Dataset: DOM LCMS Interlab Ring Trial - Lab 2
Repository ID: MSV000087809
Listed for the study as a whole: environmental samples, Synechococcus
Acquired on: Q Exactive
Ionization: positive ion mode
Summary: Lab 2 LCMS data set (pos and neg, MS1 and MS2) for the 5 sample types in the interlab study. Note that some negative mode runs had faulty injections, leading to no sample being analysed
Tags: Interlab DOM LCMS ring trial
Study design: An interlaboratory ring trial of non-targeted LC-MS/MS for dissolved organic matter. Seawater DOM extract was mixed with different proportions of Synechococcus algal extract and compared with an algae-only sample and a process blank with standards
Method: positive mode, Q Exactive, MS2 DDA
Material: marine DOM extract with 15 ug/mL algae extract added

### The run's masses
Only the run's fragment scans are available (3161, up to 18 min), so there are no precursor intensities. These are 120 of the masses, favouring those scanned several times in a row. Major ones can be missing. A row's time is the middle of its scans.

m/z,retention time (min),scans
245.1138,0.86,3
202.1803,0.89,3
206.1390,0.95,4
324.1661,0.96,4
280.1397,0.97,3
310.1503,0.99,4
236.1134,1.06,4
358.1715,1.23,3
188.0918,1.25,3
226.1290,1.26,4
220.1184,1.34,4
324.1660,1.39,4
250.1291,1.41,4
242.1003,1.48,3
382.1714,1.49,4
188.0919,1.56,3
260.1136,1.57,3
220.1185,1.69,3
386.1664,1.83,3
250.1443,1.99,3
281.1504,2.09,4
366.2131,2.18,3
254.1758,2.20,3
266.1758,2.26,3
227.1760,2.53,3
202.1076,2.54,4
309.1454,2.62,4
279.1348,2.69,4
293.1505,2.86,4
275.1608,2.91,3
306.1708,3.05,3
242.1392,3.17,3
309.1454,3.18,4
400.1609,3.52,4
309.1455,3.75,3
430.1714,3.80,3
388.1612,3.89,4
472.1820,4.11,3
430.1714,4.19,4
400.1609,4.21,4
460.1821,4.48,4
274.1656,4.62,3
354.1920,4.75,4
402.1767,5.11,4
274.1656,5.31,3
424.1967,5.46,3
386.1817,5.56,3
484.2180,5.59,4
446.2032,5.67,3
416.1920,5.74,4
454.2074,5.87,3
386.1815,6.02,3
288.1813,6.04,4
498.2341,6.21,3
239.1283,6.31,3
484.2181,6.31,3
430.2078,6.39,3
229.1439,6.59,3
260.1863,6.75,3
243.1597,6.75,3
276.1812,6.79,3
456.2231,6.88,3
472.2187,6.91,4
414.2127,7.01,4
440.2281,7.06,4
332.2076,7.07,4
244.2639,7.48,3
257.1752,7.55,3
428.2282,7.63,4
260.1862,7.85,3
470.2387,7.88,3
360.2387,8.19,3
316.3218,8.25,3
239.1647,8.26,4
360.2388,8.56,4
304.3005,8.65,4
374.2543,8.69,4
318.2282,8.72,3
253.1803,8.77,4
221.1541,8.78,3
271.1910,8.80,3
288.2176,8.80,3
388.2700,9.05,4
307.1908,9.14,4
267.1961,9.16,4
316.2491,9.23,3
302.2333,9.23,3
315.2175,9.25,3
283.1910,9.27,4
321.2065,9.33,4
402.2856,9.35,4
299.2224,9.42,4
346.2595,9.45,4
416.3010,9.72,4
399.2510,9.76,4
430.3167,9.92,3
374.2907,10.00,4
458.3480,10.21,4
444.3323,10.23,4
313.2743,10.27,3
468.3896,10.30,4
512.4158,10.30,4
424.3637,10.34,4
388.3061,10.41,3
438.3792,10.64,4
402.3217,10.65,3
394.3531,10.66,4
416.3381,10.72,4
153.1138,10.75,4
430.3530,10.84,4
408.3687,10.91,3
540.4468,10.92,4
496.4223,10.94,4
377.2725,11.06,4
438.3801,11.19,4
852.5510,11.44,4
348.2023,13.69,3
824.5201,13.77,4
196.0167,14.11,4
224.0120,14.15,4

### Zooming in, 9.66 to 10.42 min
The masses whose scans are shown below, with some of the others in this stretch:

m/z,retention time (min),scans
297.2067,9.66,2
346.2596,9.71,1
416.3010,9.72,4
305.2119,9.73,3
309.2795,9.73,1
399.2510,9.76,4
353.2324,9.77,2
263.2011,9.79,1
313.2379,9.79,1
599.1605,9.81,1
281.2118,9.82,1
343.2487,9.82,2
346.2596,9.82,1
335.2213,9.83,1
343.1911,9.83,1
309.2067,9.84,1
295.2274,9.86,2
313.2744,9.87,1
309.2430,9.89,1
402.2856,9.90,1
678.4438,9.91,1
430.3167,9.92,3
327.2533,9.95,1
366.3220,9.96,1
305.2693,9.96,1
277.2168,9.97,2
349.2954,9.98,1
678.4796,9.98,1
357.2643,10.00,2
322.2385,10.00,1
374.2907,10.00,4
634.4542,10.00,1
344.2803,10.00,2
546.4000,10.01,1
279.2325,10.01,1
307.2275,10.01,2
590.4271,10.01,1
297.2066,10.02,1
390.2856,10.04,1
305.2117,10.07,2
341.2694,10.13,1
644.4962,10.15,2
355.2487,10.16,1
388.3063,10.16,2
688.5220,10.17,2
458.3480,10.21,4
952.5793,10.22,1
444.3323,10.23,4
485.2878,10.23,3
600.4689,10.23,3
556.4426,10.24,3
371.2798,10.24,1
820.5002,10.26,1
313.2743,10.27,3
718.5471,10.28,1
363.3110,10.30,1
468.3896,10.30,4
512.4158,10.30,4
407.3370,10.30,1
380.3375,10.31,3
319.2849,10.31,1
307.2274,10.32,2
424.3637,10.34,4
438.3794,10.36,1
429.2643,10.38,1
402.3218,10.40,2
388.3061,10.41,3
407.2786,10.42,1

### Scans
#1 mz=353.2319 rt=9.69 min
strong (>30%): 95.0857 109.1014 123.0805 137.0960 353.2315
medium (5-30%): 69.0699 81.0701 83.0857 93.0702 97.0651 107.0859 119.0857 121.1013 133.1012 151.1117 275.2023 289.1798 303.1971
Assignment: Best ion formula, uncertain: C20H33O5+. A better scan would help confirm this. Confidence 0.78.
Peak assignments: 69.0699 = C5H9+; 81.0701 = C6H9+; 83.0857 = C6H11+; 93.0702 = C7H9+; 95.0857 = C7H11+; 97.0651 = C6H9O+; 107.0859 = C8H11+; 109.1014 = C8H13+; 119.0857 = C9H11+; 121.1013 = C9H13+; 133.1012 = C10H13+; 137.0960 = C9H13O+; 151.1117 = C10H15O+; 289.1798 = C18H25O3+; 303.1971 = C19H27O3+; 353.2315 = C20H33O5+ precursor

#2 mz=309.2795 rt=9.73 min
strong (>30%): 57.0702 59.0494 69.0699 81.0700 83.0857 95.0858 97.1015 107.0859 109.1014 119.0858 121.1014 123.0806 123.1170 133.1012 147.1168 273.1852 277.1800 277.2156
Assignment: Composition C20H37O2+; not identified further. Confidence 1.00. Class: Fatty Acyls.
Peak assignments: 57.0702 = C4H9+; 59.0494 = C3H7O+; 69.0699 = C5H9+; 81.0700 = C6H9+; 83.0857 = C6H11+; 95.0858 = C7H11+; 97.1015 = C7H13+; 107.0859 = C8H11+; 109.1014 = C8H13+; 119.0858 = C9H11+; 121.1014 = C9H13+; 123.1170 = C9H15+; 133.1012 = C10H13+; 147.1168 = C11H15+

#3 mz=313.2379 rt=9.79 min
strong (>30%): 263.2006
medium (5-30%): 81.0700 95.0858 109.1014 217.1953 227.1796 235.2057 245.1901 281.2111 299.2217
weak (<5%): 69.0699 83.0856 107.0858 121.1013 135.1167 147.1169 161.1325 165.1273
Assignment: A weak lead: FA 17:2;O2 methyl ester, C18H32O4, [M+H]+. Confidence 0.53.
Peak assignments: 69.0699 = C5H9+; 81.0700 = C6H9+; 83.0856 = C6H11+; 95.0858 = C7H11+; 109.1014 = C8H13+; 121.1013 = C9H13+; 135.1167 = C10H15+; 147.1169 = C11H15+; 165.1273 = C11H17O+; 217.1953 = C16H25+; 227.1796 = C17H23+; 235.2057 = C16H27O+ loss of C2H6O3; 245.1901 = C17H25O+; 263.2006 = C17H27O2+; 281.2111 = C17H29O3+ loss of CH4O; 299.2217 = C17H31O4+ loss of CH2

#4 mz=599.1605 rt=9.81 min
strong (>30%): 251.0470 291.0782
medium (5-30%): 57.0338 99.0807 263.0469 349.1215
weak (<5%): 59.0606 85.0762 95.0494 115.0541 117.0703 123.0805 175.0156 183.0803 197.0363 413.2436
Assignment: Ion C30H33O9P2+, likely [M+H]+ of C30H32O9P2; structure open. Confidence 0.97. Class: Organic phosphoric acids and derivatives.
Peak assignments: 57.0338 = C3H5O+; 99.0807 = C6H11O+; 175.0156 = C6H8O4P+; 251.0470 = C12H12O4P+; 263.0469 = C13H12O4P+; 291.0782 = C15H16O4P+
Chance of each structure for C30H32O9P2 [M+H]+: CC(COP(=O)(Oc1ccccc1)Oc1ccccc1)OC(C)COP(=O)(Oc1ccccc1)Oc1ccccc1, p=11%; O=P(OCCCOCCCOP(=O)(Oc1ccccc1)Oc1ccccc1)(Oc1ccccc1)Oc1ccccc1 (in silico), p=6%; CC(COCC(C)OP(=O)(Oc1ccccc1)Oc1ccccc1)OP(=O)(Oc1ccccc1)Oc1ccccc1 (in silico), p=4%; something else, p=79%

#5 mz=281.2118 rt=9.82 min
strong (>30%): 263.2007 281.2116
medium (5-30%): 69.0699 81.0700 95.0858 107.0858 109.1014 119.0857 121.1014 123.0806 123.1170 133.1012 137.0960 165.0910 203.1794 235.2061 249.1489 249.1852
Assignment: Composition C17H29O3+; not identified further. Confidence 1.00.
Peak assignments: 69.0699 = C5H9+; 81.0700 = C6H9+; 95.0858 = C7H11+; 107.0858 = C8H11+; 109.1014 = C8H13+; 119.0857 = C9H11+; 121.1014 = C9H13+; 123.1170 = C9H15+; 133.1012 = C10H13+; 137.0960 = C9H13O+; 165.0910 = C10H13O2+; 203.1794 = C15H23+ loss of C2H6O3; 235.2061 = C16H27O+ loss of CH2O2; 249.1852 = C16H25O2+ loss of CH4O; 263.2007 = C17H27O2+ loss of H2O; 281.2116 = C17H29O3+ precursor

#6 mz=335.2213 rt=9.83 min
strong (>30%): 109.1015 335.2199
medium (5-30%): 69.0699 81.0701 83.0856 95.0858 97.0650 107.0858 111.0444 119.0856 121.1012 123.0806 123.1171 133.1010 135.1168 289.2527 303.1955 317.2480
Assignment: Mass differences fit CH4O to 303.1955. Fragments with one fitting formula: 135.1168 C10H15+, 133.1010 C10H13+, 123.1171 C9H15+, 121.1012 C9H13+, 119.0856 C9H11+, 111.0444 C6H7O2+, 109.1015 C8H13+, 107.0858 C8H11+, 97.0650 C6H9O+, 95.0858 C7H11+, 83.0856 C6H11+, 81.0701 C6H9+, 69.0699 C5H9+.

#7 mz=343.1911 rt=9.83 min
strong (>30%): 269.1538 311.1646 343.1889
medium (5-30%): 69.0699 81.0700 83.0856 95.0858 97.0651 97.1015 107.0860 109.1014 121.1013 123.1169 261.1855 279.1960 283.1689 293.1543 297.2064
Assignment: Composition C21H27O4+; not identified further. Confidence 0.99.
Peak assignments: 69.0699 = C5H9+; 81.0700 = C6H9+; 83.0856 = C6H11+; 95.0858 = C7H11+; 97.0651 = C6H9O+; 97.1015 = C7H13+; 107.0860 = C8H11+; 109.1014 = C8H13+; 121.1013 = C9H13+; 123.1169 = C9H15+; 261.1855 = C17H25O2+ loss of C4H2O2; 269.1538 = C18H21O2+ loss of C3H6O2; 283.1689 = C19H23O2+ loss of C2H4O2; 293.1543 = C20H21O2+; 311.1646 = C20H23O3+ loss of CH4O; 343.1889 = C21H27O4+ precursor

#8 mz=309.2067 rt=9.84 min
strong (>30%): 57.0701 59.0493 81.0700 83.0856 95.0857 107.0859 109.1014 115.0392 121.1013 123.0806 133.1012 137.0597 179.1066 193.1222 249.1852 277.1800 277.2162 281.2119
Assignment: Best ion formula, uncertain: C18H29O4+. Confidence 0.85.
Peak assignments: 57.0701 = C4H9+; 59.0493 = C3H7O+; 81.0700 = C6H9+; 83.0856 = C6H11+; 95.0857 = C7H11+; 107.0859 = C8H11+; 109.1014 = C8H13+; 115.0392 = C5H7O3+; 121.1013 = C9H13+; 133.1012 = C10H13+; 137.0597 = C8H9O2+; 179.1066 = C11H15O2+; 193.1222 = C12H17O2+; 249.1852 = C16H25O2+ loss of C2H4O2; 277.1800 = C17H25O3+ loss of CH4O; 281.2119 = C17H29O3+ loss of CO

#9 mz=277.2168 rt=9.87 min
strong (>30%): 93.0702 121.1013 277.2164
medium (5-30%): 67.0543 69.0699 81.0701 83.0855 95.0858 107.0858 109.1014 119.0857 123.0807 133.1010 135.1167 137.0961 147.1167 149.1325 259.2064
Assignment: Composition C18H29O2+; not identified further. Confidence 1.00.
Peak assignments: 67.0543 = C5H7+; 69.0699 = C5H9+; 81.0701 = C6H9+; 83.0855 = C6H11+; 93.0702 = C7H9+; 95.0858 = C7H11+; 107.0858 = C8H11+; 109.1014 = C8H13+; 119.0857 = C9H11+; 121.1013 = C9H13+; 133.1010 = C10H13+; 135.1167 = C10H15+; 137.0961 = C9H13O+; 147.1167 = C11H15+; 149.1325 = C11H17+; 259.2064 = C18H27O+ loss of H2O; 277.2164 = C18H29O2+ precursor

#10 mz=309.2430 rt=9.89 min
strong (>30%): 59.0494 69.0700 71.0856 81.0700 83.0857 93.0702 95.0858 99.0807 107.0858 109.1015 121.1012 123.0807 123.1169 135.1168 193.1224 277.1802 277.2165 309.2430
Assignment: Composition C19H33O3+; not identified further. Confidence 1.00.
Peak assignments: 59.0494 = C3H7O+; 69.0700 = C5H9+; 71.0856 = C5H11+; 81.0700 = C6H9+; 83.0857 = C6H11+; 93.0702 = C7H9+; 95.0858 = C7H11+; 99.0807 = C6H11O+; 107.0858 = C8H11+; 109.1015 = C8H13+; 121.1012 = C9H13+; 123.1169 = C9H15+; 135.1168 = C10H15+; 193.1224 = C12H17O2+; 277.2165 = C18H29O2+ loss of CH4O; 309.2430 = C19H33O3+ precursor

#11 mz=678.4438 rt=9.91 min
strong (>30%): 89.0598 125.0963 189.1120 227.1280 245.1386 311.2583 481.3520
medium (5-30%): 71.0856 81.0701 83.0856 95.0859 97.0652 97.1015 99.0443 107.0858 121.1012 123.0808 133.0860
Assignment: Ion C34H64NO12+, likely [M+NH4]+ of C34H60O12; structure open. Confidence 0.93.
Peak assignments: 71.0856 = C5H11+; 81.0701 = C6H9+; 83.0856 = C6H11+; 89.0598 = C4H9O2+; 95.0859 = C7H11+; 97.0652 = C6H9O+; 97.1015 = C7H13+; 99.0443 = C5H7O2+; 107.0858 = C8H11+; 121.1012 = C9H13+; 125.0963 = C8H13O+; 133.0860 = C6H13O3+; 189.1120 = C9H17O4+; 227.1280 = C12H19O4+; 245.1386 = C12H21O5+; 311.2583 = C19H35O3+; 481.3520 = C28H49O6+

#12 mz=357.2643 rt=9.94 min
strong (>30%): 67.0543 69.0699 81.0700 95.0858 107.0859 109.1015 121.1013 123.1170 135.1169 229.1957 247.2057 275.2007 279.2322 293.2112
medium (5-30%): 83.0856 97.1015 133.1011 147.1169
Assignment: Ion C20H37O5+, likely [M+H]+ of C20H36O5; structure open. Confidence 0.95.
Peak assignments: 67.0543 = C5H7+; 69.0699 = C5H9+; 81.0700 = C6H9+; 83.0856 = C6H11+; 95.0858 = C7H11+; 97.1015 = C7H13+; 107.0859 = C8H11+; 109.1015 = C8H13+; 121.1013 = C9H13+; 123.1170 = C9H15+; 133.1011 = C10H13+; 135.1169 = C10H15+; 147.1169 = C11H15+; 229.1957 = C17H25+; 247.2057 = C17H27O+; 275.2007 = C18H27O2+; 279.2322 = C18H31O2+ loss of C2H6O3; 293.2112 = C18H29O3+

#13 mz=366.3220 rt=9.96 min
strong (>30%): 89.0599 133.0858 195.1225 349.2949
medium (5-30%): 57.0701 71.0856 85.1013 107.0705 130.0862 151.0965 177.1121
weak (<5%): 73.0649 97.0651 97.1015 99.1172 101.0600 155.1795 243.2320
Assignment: Ion C19H44NO5+, likely [M+NH4]+ of C19H40O5; structure open. Confidence 1.00. Class: Organooxygen compounds.
Peak assignments: 57.0701 = C4H9+; 71.0856 = C5H11+; 85.1013 = C6H13+; 107.0705 = C4H11O3+; 151.0965 = C6H15O4+; 195.1225 = C8H19O5+; 349.2949 = C19H41O5+ loss of NH3
Chance of each structure for C19H40O5 [M+NH4]+: 2-[2-[2-(2-undecoxyethoxy)ethoxy]ethoxy]ethanol, CCCCCCCCCCCOCCOCCOCCOCCO, p=50%; 2-[2-[2-[2-(9-methyldecoxy)ethoxy]ethoxy]ethoxy]ethanol, CC(C)CCCCCCCCOCCOCCOCCOCCO, p=4%; something else, p=46%

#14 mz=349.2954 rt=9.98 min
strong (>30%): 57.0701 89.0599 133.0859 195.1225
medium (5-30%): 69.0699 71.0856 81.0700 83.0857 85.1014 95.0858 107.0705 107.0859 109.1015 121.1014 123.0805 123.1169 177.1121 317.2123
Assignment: Comes out with scan 13, and together they fit one molecule, C19H40O5, as [M+NH4]+ there and [M+H]+ here. Tentatively 2-[2-[2-(2-undecoxyethoxy)ethoxy]ethoxy]ethanol, CCCCCCCCCCCOCCOCCOCCOCCO or a related isomer (C19H40O5, [M+H]+). Confidence 0.51. Class: Organooxygen compounds.
Peak assignments: 57.0701 = C4H9+; 69.0699 = C5H9+; 71.0856 = C5H11+; 81.0700 = C6H9+; 83.0857 = C6H11+; 85.1014 = C6H13+; 95.0858 = C7H11+; 107.0705 = C4H11O3+; 107.0859 = C8H11+; 109.1015 = C8H13+; 121.1014 = C9H13+; 123.1169 = C9H15+; 195.1225 = C8H19O5+

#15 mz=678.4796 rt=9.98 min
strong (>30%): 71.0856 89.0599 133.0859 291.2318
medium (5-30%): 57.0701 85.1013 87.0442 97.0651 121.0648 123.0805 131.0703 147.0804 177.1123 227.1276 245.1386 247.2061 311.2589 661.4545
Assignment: Composition C35H68NO11+; not identified further. Confidence 0.99.
Peak assignments: 57.0701 = C4H9+; 71.0856 = C5H11+; 85.1013 = C6H13+; 87.0442 = C4H7O2+; 89.0599 = C4H9O2+; 97.0651 = C6H9O+; 121.0648 = C8H9O+; 131.0703 = C6H11O3+; 133.0859 = C6H13O3+; 147.0804 = C10H11O+; 177.1123 = C8H17O4+; 227.1276 = C12H19O4+; 245.1386 = C12H21O5+; 247.2061 = C17H27O+; 291.2318 = C19H31O2+; 311.2589 = C19H35O3+; 661.4545 = C35H65O11+ loss of NH3

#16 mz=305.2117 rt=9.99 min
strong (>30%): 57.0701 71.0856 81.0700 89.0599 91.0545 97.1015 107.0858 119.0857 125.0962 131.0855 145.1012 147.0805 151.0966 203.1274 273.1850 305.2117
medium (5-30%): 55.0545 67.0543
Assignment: Composition C19H29O3+; not identified further. Confidence 1.00.
Peak assignments: 55.0545 = C4H7+; 57.0701 = C4H9+; 67.0543 = C5H7+; 71.0856 = C5H11+; 81.0700 = C6H9+; 91.0545 = C7H7+; 97.1015 = C7H13+; 107.0858 = C8H11+; 119.0857 = C9H11+; 125.0962 = C8H13O+; 131.0855 = C10H11+; 145.1012 = C11H13+; 147.0805 = C10H11O+; 273.1850 = C18H25O2+ loss of CH4O; 305.2117 = C19H29O3+ precursor

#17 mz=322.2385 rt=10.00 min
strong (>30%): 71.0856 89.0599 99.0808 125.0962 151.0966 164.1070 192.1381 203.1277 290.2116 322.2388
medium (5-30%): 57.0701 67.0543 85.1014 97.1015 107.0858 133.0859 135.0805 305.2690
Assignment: Ion C19H32NO3+, likely [M+H]+ of C19H31NO3; structure open. Confidence 0.97. Class: Organooxygen compounds.
Peak assignments: 57.0701 = C4H9+; 67.0543 = C5H7+; 71.0856 = C5H11+; 85.1014 = C6H13+; 97.1015 = C7H13+; 99.0808 = C6H11O+; 107.0858 = C8H11+; 125.0962 = C8H13O+; 135.0805 = C9H11O+; 164.1070 = C10H14NO+; 192.1381 = C12H18NO+; 290.2116 = C18H28NO2+ loss of CH4O; 322.2388 = C19H32NO3+ precursor

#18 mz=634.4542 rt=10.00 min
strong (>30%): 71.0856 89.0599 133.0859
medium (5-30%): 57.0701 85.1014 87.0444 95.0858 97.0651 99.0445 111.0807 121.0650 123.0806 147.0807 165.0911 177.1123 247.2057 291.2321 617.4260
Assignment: Composition C33H64NO10+; not identified further. Confidence 1.00.
Peak assignments: 57.0701 = C4H9+; 71.0856 = C5H11+; 85.1014 = C6H13+; 87.0444 = C4H7O2+; 89.0599 = C4H9O2+; 95.0858 = C7H11+; 97.0651 = C6H9O+; 99.0445 = C5H7O2+; 111.0807 = C7H11O+; 121.0650 = C8H9O+; 133.0859 = C6H13O3+; 147.0807 = C10H11O+; 165.0911 = C10H13O2+; 177.1123 = C8H17O4+; 247.2057 = C17H27O+; 291.2321 = C19H31O2+; 617.4260 = C33H61O10+ loss of NH3

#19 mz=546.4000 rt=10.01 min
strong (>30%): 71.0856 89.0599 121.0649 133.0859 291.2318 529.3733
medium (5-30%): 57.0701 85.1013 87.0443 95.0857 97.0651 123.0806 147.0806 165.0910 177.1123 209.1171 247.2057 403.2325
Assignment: Composition C29H56NO8+; not identified further. Confidence 1.00. Class: Benzene and substituted derivatives.
Peak assignments: 57.0701 = C4H9+; 71.0856 = C5H11+; 85.1013 = C6H13+; 87.0443 = C4H7O2+; 95.0857 = C7H11+; 97.0651 = C6H9O+; 121.0649 = C8H9O+; 147.0806 = C10H11O+; 165.0910 = C10H13O2+; 209.1171 = C12H17O3+; 247.2057 = C17H27O+; 291.2318 = C19H31O2+; 403.2325 = C20H35O8+; 529.3733 = C29H53O8+ loss of NH3

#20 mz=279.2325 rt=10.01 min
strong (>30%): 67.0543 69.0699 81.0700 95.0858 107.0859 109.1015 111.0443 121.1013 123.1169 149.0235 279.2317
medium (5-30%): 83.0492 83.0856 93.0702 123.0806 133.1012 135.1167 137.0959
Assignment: Composition C18H31O2+; not identified further. Confidence 1.00. Class: Fatty Acyls.
Peak assignments: 67.0543 = C5H7+; 69.0699 = C5H9+; 81.0700 = C6H9+; 83.0492 = C5H7O+; 83.0856 = C6H11+; 93.0702 = C7H9+; 95.0858 = C7H11+; 107.0859 = C8H11+; 109.1015 = C8H13+; 111.0443 = C6H7O2+; 121.1013 = C9H13+; 123.1169 = C9H15+; 133.1012 = C10H13+; 135.1167 = C10H15+; 137.0959 = C9H13O+; 279.2317 = C18H31O2+ precursor

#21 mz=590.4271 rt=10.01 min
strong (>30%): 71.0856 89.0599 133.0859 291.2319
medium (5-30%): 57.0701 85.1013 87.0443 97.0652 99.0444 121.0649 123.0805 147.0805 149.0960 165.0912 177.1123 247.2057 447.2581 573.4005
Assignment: Composition C31H60NO9+; not identified further. Confidence 1.00. Class: Phenol ethers.
Peak assignments: 57.0701 = C4H9+; 71.0856 = C5H11+; 85.1013 = C6H13+; 87.0443 = C4H7O2+; 97.0652 = C6H9O+; 99.0444 = C5H7O2+; 121.0649 = C8H9O+; 147.0805 = C10H11O+; 149.0960 = C10H13O+; 165.0912 = C10H13O2+; 247.2057 = C17H27O+; 291.2319 = C19H31O2+; 447.2581 = C22H39O9+; 573.4005 = C31H57O9+ loss of NH3

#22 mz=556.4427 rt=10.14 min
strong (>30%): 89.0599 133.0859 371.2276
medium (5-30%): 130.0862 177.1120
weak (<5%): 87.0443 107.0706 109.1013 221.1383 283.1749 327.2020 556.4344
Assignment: [M+NH4]+ of C28H58O9; probably Octaethylene glycol monododecyl ether, CCCCCCCCCCCCOCCOCCOCCOCCOCCOCCOCCOCCO or a near isomer. Confidence 0.74. Class: Organooxygen compounds.
Peak assignments: 89.0599 = C4H9O2+; 107.0706 = C4H11O3+; 133.0859 = C6H13O3+; 177.1120 = C8H17O4+; 371.2276 = C16H35O9+

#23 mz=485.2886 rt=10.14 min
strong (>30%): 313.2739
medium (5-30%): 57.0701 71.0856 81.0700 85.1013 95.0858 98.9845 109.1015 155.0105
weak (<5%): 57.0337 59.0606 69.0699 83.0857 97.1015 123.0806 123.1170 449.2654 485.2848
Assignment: A weak lead: LPG 16:0, C22H45O9P, [M+H]+. Confidence 0.68.
Peak assignments: 57.0701 = C4H9+; 71.0856 = C5H11+; 81.0700 = C6H9+; 83.0857 = C6H11+; 85.1013 = C6H13+; 95.0858 = C7H11+; 98.9845 = H4O4P+; 109.1015 = C8H13+; 155.0105 = C3H8O5P+; 313.2739 = C19H37O3+; 449.2654 = C22H42O7P+ loss of 2 H2O; 485.2848 = C22H46O9P+ precursor

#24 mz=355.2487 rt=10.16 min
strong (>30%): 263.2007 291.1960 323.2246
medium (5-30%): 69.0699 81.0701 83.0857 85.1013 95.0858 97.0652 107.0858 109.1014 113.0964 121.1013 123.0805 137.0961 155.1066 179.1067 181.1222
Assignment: Ion C20H35O5+, likely [M+H]+ of C20H34O5; structure open. Confidence 0.85.
Peak assignments: 69.0699 = C5H9+; 81.0701 = C6H9+; 83.0857 = C6H11+; 85.1013 = C6H13+; 95.0858 = C7H11+; 97.0652 = C6H9O+; 107.0858 = C8H11+; 109.1014 = C8H13+; 113.0964 = C7H13O+; 121.1013 = C9H13+; 137.0961 = C9H13O+; 155.1066 = C9H15O2+; 179.1067 = C11H15O2+; 181.1222 = C11H17O2+; 263.2007 = C17H27O2+ loss of C3H8O3; 291.1960 = C18H27O3+

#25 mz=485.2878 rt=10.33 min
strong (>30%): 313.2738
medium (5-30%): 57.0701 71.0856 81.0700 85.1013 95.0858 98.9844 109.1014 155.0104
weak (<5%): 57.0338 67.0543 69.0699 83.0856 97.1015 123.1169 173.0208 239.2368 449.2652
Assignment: A weak lead: LPG 16:0, C22H45O9P, [M+H]+. Confidence 0.69.
Peak assignments: 57.0701 = C4H9+; 71.0856 = C5H11+; 81.0700 = C6H9+; 83.0856 = C6H11+; 85.1013 = C6H13+; 95.0858 = C7H11+; 98.9844 = H4O4P+; 109.1014 = C8H13+; 155.0104 = C3H8O5P+; 313.2738 = C19H37O3+

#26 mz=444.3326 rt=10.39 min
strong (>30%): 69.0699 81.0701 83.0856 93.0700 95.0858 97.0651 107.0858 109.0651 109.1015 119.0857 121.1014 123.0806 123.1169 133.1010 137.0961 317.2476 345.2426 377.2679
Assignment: Ion C24H46NO6+, likely [M+NH4]+ of C24H42O6; structure open. Confidence 0.87.
Peak assignments: 69.0699 = C5H9+; 81.0701 = C6H9+; 83.0856 = C6H11+; 93.0700 = C7H9+; 95.0858 = C7H11+; 97.0651 = C6H9O+; 107.0858 = C8H11+; 109.0651 = C7H9O+; 109.1015 = C8H13+; 119.0857 = C9H11+; 121.1014 = C9H13+; 123.1169 = C9H15+; 133.1010 = C10H13+; 137.0961 = C9H13O+; 317.2476 = C21H33O2+; 345.2426 = C22H33O3+; 377.2679 = C23H37O4+

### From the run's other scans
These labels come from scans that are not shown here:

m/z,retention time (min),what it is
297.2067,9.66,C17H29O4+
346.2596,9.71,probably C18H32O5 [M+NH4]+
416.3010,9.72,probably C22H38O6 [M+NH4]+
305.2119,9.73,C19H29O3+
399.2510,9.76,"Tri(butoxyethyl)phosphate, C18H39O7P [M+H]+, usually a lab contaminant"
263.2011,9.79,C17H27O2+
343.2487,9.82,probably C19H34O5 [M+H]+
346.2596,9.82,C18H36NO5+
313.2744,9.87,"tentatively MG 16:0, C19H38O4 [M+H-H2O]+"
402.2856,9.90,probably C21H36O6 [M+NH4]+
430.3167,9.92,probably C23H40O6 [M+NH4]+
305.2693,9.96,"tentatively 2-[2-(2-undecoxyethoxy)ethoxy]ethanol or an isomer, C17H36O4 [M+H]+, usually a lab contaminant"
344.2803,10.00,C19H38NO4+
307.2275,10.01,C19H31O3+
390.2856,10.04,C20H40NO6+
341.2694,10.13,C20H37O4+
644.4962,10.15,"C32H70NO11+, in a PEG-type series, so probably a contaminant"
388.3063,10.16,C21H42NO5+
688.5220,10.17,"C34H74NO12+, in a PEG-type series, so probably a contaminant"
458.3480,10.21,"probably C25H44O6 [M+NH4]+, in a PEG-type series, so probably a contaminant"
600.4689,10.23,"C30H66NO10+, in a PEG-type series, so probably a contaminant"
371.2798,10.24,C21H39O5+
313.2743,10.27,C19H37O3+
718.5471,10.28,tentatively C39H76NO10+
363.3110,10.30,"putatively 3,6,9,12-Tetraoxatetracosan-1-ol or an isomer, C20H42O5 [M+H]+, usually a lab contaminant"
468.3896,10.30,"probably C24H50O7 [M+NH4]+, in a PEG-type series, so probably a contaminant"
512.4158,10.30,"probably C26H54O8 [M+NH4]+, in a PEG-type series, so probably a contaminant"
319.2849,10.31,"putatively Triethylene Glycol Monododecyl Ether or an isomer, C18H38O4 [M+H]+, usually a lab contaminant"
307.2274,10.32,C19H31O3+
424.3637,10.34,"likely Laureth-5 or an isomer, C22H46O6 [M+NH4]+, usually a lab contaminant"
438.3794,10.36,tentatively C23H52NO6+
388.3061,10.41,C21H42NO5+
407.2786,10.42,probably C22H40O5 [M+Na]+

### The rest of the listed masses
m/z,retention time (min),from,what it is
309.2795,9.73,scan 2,C20H37O2+
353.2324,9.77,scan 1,tentatively C20H33O5+
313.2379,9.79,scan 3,"tentatively FA 17:2;O2 methyl ester, C18H32O4 [M+H]+"
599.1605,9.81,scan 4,probably C30H32O9P2 [M+H]+
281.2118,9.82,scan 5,C17H29O3+
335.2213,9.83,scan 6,no label
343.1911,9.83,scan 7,C21H27O4+
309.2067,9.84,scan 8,tentatively C18H29O4+
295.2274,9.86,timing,probably [M+H-H2O]+ of the molecule that gives 313.2379 (tentatively FA 17:2;O2 methyl ester)
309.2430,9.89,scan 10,C19H33O3+
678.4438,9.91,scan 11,probably C34H60O12 [M+NH4]+
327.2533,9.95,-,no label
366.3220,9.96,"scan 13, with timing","probably [M+NH4]+ of the molecule that gives 349.2954 (C19H40O5), usually a lab contaminant"
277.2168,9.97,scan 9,C18H29O2+
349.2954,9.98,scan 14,"tentatively 2-[2-[2-(2-undecoxyethoxy)ethoxy]ethoxy]ethanol or an isomer, C19H40O5 [M+H]+, usually a lab contaminant"
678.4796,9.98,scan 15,"C35H68NO11+, in a PEG-type series, so probably a contaminant"
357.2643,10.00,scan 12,probably C20H36O5 [M+H]+
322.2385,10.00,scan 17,probably C19H31NO3 [M+H]+
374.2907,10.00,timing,probably [M+NH4]+ of the molecule that gives 357.2643 (C20H36O5)
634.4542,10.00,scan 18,"C33H64NO10+, in a PEG-type series, so probably a contaminant"
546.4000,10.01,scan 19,"C29H56NO8+, in a PEG-type series, so probably a contaminant"
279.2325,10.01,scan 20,C18H31O2+
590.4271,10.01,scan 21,"C31H60NO9+, in a PEG-type series, so probably a contaminant"
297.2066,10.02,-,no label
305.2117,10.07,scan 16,C19H29O3+
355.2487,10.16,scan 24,probably C20H34O5 [M+H]+
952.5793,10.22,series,"probably an ethoxylated polymer, one of a series with steps of C2H4O"
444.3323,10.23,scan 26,probably C24H42O6 [M+NH4]+
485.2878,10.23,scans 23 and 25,"tentatively LPG 16:0, C22H45O9P [M+H]+"
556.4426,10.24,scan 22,"likely Octaethylene glycol monododecyl ether or an isomer, C28H58O9 [M+NH4]+, usually a lab contaminant"
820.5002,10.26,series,"probably an ethoxylated polymer, one of a series with steps of C2H4O"
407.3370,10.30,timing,"probably [M+H]+ of the molecule that gives 424.3637 (likely Laureth-5 or an isomer), usually a lab contaminant"
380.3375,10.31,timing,"probably [M+NH4]+ of the molecule that gives 363.3110 (putatively 3,6,9,12-Tetraoxatetracosan-1-ol or an isomer), usually a lab contaminant"
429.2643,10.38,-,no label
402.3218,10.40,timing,probably [M+NH4]+ of the molecule that gives 407.2786 (C22H40O5)

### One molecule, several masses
- At 9.79 min, 2 masses probably come from one molecule, tentatively FA 17:2;O2 methyl ester (C18H32O4): 313.2379 [M+H]+ and 295.2274 [M+H-H2O]+.
- At 9.98 min, 2 masses probably come from one molecule, tentatively 2-[2-[2-(2-undecoxyethoxy)ethoxy]ethoxy]ethanol or an isomer (C19H40O5), usually a lab contaminant: 349.2954 [M+H]+ and 366.3220 [M+NH4]+.
- At 10.00 min, 2 masses probably come from one molecule, C20H36O5: 357.2643 [M+H]+ and 374.2907 [M+NH4]+.
- At 10.30 min, 2 masses probably come from one molecule, putatively 3,6,9,12-Tetraoxatetracosan-1-ol or an isomer (C20H42O5), usually a lab contaminant: 363.3110 [M+H]+ and 380.3375 [M+NH4]+.
- At 10.34 min, 2 masses probably come from one molecule, likely Laureth-5 or an isomer (C22H46O6), usually a lab contaminant: 424.3637 [M+NH4]+ and 407.3370 [M+H]+.
- At 10.42 min, 2 masses probably come from one molecule, C22H40O5: 407.2786 [M+Na]+ and 402.3218 [M+NH4]+.